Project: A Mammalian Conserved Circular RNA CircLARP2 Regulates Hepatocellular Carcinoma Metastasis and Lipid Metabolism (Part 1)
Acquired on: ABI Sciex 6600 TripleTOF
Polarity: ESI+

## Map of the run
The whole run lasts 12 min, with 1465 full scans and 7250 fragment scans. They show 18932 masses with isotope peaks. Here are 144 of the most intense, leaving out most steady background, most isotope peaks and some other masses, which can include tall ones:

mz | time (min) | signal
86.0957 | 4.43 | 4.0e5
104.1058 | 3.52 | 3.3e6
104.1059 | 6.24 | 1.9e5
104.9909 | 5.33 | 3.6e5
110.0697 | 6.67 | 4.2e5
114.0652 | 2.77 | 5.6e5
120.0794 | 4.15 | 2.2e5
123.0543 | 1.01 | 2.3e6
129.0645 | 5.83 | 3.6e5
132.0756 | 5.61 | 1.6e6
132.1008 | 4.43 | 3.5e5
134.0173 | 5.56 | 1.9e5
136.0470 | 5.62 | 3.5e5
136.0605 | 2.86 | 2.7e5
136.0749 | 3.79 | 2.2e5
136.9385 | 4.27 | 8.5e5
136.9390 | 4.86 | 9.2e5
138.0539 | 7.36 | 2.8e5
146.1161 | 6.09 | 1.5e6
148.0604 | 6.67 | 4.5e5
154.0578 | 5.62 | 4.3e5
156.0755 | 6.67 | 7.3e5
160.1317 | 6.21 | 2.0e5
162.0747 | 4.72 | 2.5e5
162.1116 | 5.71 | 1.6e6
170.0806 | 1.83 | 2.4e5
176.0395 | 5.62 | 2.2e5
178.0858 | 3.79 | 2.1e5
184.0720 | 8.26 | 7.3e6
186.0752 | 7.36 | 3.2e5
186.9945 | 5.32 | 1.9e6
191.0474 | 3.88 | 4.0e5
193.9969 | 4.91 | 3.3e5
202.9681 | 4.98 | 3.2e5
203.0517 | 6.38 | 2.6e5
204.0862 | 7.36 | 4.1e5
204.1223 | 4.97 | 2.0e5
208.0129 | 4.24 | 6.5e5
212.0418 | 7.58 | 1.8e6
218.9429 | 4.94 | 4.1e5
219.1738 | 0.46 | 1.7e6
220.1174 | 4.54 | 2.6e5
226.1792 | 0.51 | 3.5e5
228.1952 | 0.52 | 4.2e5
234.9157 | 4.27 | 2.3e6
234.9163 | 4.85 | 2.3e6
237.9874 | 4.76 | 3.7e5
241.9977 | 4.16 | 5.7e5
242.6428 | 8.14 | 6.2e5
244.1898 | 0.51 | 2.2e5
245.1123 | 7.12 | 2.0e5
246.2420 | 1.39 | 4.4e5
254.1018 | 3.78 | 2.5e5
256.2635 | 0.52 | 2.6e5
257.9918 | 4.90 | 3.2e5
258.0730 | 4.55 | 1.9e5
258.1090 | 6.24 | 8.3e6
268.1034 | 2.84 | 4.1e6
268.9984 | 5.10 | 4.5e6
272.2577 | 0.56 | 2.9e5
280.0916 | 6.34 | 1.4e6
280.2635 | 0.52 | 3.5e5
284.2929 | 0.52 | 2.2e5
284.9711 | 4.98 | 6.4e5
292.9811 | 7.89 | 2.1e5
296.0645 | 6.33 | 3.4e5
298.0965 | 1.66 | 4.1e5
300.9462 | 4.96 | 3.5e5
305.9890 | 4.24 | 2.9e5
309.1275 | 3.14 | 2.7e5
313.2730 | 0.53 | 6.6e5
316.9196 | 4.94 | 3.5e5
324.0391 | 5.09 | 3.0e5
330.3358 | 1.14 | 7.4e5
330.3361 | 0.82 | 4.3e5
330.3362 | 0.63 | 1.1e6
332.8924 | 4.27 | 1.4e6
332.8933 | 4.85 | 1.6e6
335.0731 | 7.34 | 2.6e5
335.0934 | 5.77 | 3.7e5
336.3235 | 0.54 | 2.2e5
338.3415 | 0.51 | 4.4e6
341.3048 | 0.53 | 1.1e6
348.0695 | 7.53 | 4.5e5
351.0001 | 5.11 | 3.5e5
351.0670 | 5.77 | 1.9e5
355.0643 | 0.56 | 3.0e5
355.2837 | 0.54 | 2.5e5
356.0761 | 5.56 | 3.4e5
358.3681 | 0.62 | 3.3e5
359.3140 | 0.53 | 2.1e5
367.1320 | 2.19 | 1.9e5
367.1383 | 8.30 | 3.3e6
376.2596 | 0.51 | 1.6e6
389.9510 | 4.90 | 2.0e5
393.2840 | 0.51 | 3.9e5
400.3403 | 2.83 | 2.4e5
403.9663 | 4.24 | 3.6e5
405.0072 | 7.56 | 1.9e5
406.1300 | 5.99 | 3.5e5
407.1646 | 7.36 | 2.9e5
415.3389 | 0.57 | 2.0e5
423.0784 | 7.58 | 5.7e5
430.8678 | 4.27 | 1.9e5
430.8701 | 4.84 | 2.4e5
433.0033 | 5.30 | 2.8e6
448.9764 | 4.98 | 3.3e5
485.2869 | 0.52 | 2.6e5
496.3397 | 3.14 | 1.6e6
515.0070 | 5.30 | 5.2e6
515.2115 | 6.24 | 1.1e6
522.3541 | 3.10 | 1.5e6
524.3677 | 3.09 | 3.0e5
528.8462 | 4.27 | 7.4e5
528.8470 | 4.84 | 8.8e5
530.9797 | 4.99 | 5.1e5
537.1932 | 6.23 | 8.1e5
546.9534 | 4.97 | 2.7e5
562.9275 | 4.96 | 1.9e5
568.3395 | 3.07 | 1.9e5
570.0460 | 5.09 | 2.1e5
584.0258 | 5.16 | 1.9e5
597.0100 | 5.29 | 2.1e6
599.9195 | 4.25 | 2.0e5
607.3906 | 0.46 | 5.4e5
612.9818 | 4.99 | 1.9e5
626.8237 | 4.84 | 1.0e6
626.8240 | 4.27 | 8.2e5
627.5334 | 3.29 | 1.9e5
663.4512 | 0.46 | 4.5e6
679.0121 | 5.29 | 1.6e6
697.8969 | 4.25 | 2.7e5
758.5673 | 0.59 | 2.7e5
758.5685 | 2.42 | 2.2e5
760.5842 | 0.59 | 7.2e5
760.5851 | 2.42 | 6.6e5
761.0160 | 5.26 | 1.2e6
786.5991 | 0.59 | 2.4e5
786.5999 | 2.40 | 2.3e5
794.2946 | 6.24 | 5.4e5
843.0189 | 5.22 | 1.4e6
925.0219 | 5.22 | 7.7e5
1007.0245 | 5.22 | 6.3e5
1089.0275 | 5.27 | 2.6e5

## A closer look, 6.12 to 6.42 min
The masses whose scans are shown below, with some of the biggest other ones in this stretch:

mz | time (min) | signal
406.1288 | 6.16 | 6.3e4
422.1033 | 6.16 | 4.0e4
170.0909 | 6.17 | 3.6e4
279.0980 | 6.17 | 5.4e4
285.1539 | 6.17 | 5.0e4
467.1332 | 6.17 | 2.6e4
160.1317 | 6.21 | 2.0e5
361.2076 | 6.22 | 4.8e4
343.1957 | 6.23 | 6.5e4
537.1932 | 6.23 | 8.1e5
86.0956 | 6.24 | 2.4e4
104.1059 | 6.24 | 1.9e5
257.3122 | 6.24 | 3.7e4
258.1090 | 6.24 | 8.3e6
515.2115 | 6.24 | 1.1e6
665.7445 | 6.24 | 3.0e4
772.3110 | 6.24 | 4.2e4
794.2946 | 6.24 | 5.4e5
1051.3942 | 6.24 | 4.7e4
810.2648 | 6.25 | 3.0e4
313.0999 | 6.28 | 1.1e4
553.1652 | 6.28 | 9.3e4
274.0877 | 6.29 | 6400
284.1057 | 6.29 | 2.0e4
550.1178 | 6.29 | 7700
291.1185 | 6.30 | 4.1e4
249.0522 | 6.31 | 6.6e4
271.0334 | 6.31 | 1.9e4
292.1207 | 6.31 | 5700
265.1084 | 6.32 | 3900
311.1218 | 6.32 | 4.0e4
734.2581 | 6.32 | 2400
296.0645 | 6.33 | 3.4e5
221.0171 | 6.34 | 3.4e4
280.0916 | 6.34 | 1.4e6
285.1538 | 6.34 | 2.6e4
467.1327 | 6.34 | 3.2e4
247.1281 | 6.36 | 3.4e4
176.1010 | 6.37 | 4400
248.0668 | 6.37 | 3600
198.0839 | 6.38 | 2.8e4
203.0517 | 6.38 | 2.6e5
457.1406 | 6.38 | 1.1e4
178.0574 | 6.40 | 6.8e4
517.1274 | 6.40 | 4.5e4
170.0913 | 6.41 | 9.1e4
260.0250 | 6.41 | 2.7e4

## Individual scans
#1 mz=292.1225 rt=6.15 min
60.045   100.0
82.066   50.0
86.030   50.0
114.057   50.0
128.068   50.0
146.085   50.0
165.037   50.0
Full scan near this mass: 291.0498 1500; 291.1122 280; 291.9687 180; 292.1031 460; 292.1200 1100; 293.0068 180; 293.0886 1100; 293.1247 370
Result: Best ion formula, uncertain: C11H19N2O7+. What was isolated is the M+1 isotope of that ion.

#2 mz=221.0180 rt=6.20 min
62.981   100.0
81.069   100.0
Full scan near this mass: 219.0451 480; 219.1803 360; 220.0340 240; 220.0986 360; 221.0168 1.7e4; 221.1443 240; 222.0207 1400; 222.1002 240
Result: Composition C5H11NaO6P+; not identified further. May be an in-source fragment. Some main peaks are unassigned, so the spectrum may be mixed.

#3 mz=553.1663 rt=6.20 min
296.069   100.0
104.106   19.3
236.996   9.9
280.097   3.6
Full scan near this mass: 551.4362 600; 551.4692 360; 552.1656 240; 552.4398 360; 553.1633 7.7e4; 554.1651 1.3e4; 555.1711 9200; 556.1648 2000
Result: Composition C16H40KN2O12P2+; not identified further. Another ion of the same compound would help confirm this. (p = 0.93).
Annotated peaks:
  104.106 = C5H14NO+

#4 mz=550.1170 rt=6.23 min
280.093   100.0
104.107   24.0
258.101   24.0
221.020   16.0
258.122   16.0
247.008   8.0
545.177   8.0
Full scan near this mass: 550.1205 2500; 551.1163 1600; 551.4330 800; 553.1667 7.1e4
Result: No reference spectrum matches. Formula: undetermined. Fragments with one fitting formula: 104.107 C5H14NO+. Commonly read as 104.107 (choline), though other structures fit.

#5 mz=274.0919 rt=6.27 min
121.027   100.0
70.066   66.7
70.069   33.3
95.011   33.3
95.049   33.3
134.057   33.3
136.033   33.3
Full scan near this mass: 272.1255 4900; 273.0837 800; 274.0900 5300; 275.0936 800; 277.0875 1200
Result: Composition C11H16NO7+; not identified further. Another ion of the same compound would help confirm this. (p = 0.91).
Annotated peaks:
  121.027 = C7H5O2+ (loss of C4H11NO5)
  95.049 = C6H7O+ (loss of C5H9NO6)
  70.066 = C4H8N+

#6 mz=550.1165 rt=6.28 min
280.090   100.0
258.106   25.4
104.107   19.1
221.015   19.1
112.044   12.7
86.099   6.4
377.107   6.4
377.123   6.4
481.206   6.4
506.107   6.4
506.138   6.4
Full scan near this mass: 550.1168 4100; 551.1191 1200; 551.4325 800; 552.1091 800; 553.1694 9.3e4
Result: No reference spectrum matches. Ranked ion formulas (unconfirmed): C17H29NO17P+, score 0.28; C28H26NO7P2+, score 0.22. Fragments with one fitting formula: 104.107 C5H14NO+. Commonly read as 104.107 (choline), though other structures fit.

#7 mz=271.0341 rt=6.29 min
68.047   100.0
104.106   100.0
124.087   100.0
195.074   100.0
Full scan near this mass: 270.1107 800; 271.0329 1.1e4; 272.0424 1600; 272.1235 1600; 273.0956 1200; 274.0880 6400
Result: Ion C8H12N2NaO5S+, likely [M+Na]+ of C8H12N2O5S; structure open. Another ion of the same compound would help confirm this. (p = 0.91).
Annotated peaks:
  195.074 = C7H12N2NaO3+ (loss of CO2S)
  68.047 = C2H7NNa+

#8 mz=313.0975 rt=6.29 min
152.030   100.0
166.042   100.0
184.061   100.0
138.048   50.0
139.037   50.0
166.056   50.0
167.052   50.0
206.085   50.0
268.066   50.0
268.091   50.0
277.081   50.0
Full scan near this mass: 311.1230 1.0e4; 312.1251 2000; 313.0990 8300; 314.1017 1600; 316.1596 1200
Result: Composition C11H18N2NaO7+; not identified further. Another ion of the same compound would help confirm this.

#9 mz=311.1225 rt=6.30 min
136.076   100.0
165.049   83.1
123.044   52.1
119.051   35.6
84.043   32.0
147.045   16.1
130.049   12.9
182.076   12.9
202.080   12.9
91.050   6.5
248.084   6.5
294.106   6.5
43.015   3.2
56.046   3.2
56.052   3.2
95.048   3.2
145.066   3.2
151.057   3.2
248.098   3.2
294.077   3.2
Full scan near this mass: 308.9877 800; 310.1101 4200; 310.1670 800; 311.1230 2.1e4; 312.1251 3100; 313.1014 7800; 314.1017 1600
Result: [M+H]+ of Glutamyltyrosine (C14H18N2O6); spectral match. NC(CCC(O)=NC(Cc1ccc(O)cc1)C(=O)O)C(=O)O Ambiguous: alpha-Glutamyl-Tyrosine (NC(CCC(=O)O)C(O)=NC(Cc1ccc(O)cc1)C(=O)O) fits too.
Annotated peaks:
  165.049 = C4H9N2O5+ (loss of C10H10O)
  147.045 = C9H7O2+ (loss of C5H12N2O4)
  136.076 = C8H10NO+ (loss of C6H9NO5)
  130.049 = C5H8NO3+ (loss of C9H11NO3)
  123.044 = C7H7O2+ (loss of C7H12N2O4)
  95.048 = C6H7O+
  91.050 = C2H7N2O2+
  84.043 = C4H6NO+

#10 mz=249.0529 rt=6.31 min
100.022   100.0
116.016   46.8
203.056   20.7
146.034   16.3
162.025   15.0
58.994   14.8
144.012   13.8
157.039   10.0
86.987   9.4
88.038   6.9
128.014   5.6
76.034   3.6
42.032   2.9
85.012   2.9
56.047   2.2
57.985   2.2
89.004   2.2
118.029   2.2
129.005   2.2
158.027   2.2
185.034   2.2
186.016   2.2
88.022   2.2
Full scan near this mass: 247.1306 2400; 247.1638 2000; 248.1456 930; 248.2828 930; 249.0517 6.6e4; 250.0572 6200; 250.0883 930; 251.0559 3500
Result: Appears at about the same time as scan 7, and the two masses fit one molecule, C8H12N2O5S, as [M+Na]+ there and [M+H]+ here. Without that clue: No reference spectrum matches. Ranked ion formulas (unconfirmed): C8H13N2O5S+, score 0.40. Fragments with one fitting formula: 88.038 C3H6NO2+.

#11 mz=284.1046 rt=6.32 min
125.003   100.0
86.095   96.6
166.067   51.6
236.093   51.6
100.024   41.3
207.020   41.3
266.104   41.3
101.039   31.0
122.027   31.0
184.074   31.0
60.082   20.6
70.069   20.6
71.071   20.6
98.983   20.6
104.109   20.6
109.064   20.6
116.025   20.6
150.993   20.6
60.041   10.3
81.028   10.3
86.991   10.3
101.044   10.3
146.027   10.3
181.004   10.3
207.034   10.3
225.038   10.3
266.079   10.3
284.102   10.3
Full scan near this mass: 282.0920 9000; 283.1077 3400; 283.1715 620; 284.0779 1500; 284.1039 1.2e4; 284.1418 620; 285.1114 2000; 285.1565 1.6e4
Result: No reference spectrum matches. Formula: undetermined. Fragments with one fitting formula: 101.039 C8H5+, 60.082 C3H10N+.

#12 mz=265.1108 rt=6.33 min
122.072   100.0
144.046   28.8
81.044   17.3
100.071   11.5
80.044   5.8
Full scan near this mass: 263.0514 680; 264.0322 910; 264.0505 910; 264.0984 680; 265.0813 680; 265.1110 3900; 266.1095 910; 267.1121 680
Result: Composition C12H17N4OS+; not identified further. (p = 1.00).
Annotated peaks:
  122.072 = C6H8N3+ (loss of C6H9NOS)
  81.044 = C4H5N2+ (loss of C8H12N2OS)

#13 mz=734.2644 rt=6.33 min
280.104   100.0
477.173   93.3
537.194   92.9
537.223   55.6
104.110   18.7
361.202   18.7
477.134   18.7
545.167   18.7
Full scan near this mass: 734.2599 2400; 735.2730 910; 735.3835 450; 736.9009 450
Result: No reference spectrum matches. Ranked ion formulas (unconfirmed): C35H44NO16+, score 0.28.

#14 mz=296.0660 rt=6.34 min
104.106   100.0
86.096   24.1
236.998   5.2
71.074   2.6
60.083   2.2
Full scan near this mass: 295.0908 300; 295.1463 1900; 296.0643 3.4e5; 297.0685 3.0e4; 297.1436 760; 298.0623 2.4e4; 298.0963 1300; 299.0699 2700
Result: C8H20NO6P, seen as [M+K]+; assigned to Glycero-3-phosphocholine, C[N+](C)(C)CCOP(=O)([O-])OCC(O)CO. (p = 0.95).
Annotated peaks:
  104.106 = C5H14NO+ choline
  86.096 = C5H12N+
Candidates for C8H20NO6P [M+K]+, with the chance of each:
  Glycero-3-phosphocholine, C[N+](C)(C)CCOP(=O)([O-])OCC(O)CO (95%)
  none of these (5%)

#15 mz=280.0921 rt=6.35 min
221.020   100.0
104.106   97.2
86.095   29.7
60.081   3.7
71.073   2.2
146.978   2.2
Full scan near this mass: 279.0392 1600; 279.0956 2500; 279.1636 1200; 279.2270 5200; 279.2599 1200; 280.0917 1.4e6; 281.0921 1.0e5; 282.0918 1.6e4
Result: Comes out with scan 14, and the two masses fit one molecule, C8H20NO6P, as [M+K]+ there and [M+Na]+ here. Neutral formula C8H20NO6P ([M+Na]+); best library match Glycero-3-phosphocholine, SMILES C[N+](C)(C)CCOP(=O)([O-])OCC(O)CO. A positional isomer or stereoisomer could give the same spectrum.
Annotated peaks:
  221.020 = C5H11NaO6P+ from *CCOP(=O)([O-])OCC(O)CO
  104.106 = C5H14NO+ choline
  60.081 = C3H10N+ protonated trimethylamine

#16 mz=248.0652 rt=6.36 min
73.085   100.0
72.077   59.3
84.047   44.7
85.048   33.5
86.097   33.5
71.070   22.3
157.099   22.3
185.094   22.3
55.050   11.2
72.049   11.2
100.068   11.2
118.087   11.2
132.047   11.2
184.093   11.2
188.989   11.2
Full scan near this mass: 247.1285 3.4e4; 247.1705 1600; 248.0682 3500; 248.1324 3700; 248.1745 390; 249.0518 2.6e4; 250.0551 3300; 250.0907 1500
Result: Best ion formula, uncertain: C7H16NNaO5P+. Another ion of the same compound would help confirm this. Some main peaks are unassigned, so the spectrum may be mixed.

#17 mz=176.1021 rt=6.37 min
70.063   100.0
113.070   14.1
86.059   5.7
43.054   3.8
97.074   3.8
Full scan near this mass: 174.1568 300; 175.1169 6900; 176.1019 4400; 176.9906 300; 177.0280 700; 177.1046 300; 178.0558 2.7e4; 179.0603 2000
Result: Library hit: Citrulline; C6H13N3O3; [M+H]+; N=C(O)NCCCC(N)C(=O)O.
Annotated peaks:
  113.070 = C5H9N2O+ (loss of CH5NO2)
  86.059 = C4H8NO+ (loss of C2H6N2O2)
  43.054 = C3H7+ (loss of C3H7N3O3)

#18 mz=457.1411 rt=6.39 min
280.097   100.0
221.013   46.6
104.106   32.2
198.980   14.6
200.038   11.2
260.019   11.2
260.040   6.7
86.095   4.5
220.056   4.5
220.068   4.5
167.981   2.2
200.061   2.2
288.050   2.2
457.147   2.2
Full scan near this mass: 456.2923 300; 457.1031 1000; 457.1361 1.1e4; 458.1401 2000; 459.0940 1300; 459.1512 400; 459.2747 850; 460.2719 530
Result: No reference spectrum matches. Ranked ion formulas (unconfirmed): C23H25N2O6S+, score 0.11. Fragments with one fitting formula: 104.106 C5H14NO+. Commonly read as 104.106 (choline), though other structures fit.

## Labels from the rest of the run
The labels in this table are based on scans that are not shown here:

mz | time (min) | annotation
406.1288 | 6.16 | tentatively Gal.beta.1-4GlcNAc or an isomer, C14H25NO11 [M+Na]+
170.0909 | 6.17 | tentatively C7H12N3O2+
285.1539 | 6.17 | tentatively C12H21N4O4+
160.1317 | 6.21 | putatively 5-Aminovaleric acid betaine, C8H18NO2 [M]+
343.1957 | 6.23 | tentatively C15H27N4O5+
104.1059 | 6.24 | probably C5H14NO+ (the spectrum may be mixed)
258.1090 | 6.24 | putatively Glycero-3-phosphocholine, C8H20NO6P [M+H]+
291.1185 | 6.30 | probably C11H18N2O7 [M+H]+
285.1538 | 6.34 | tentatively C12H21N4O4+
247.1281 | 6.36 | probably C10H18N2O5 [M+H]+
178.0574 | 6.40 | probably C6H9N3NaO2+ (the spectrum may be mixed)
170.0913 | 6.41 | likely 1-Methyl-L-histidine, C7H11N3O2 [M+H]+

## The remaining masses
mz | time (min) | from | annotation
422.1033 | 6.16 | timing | probably [M+K]+ of the molecule that gives 406.1288 (tentatively Gal.beta.1-4GlcNAc or an isomer)
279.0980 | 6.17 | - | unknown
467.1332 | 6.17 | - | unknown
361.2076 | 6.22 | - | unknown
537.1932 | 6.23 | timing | probably [2M+Na]+ of the molecule that gives 258.1090 (putatively Glycero-3-phosphocholine)
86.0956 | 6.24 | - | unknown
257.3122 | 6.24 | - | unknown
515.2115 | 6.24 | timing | probably [2M+H]+ of the molecule that gives 258.1090 (putatively Glycero-3-phosphocholine)
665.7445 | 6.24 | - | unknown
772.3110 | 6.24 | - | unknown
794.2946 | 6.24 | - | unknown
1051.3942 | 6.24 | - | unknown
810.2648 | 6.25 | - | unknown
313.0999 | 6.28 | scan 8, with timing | probably [M+Na]+ of the molecule that gives 291.1185 (C11H18N2O7)
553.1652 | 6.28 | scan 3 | probably C16H40KN2O12P2+
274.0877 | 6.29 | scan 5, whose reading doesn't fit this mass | unknown
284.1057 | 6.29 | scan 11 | unknown
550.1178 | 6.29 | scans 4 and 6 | unknown
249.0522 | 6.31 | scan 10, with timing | probably [M+H]+ of the molecule that gives 271.0334 (C8H12N2O5S)
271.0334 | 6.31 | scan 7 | probably C8H12N2O5S [M+Na]+
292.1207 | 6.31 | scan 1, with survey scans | probably an isotope peak of 291.1185
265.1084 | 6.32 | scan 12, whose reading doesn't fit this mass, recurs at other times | unknown (perhaps background, or a peak's tail)
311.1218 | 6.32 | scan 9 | putatively Glutamyltyrosine or an isomer, C14H18N2O6 [M+H]+
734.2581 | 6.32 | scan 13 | unknown
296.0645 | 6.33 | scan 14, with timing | probably [M+K]+ of the molecule that gives 280.0916 (putatively Glycero-3-phosphocholine)
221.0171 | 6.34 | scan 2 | probably C5H11NaO6P+ (the spectrum may be mixed)
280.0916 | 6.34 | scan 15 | putatively Glycero-3-phosphocholine, C8H20NO6P [M+Na]+
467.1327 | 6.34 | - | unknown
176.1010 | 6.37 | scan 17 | putatively Citrulline, C6H13N3O3 [M+H]+
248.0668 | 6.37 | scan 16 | tentatively C7H16NNaO5P+ (the spectrum may be mixed)
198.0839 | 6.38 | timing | probably [M+Na]+ of the molecule that gives 176.1010 (putatively Citrulline)
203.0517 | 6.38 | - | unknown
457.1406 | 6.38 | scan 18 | unknown
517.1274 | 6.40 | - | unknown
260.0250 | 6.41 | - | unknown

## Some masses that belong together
- At 6.16 min, 2 masses probably come from one molecule, tentatively Gal.beta.1-4GlcNAc or an isomer (C14H25NO11): 406.1288 [M+Na]+ and 422.1033 [M+K]+.
- At 6.24 min, 3 masses probably come from one molecule, putatively Glycero-3-phosphocholine (C8H20NO6P): 258.1090 [M+H]+, 515.2115 [2M+H]+ and 537.1932 [2M+Na]+.
- At 6.30 min, 2 masses probably come from one molecule, C11H18N2O7: 291.1185 [M+H]+ and 313.0999 [M+Na]+.
- At 6.31 min, 2 masses probably come from one molecule, C8H12N2O5S: 271.0334 [M+Na]+ and 249.0522 [M+H]+.
- At 6.34 min, 2 masses probably come from one molecule, putatively Glycero-3-phosphocholine (C8H20NO6P): 280.0916 [M+Na]+ and 296.0645 [M+K]+.
- At 6.37 min, 2 masses probably come from one molecule, putatively Citrulline (C6H13N3O3): 176.1010 [M+H]+ and 198.0839 [M+Na]+.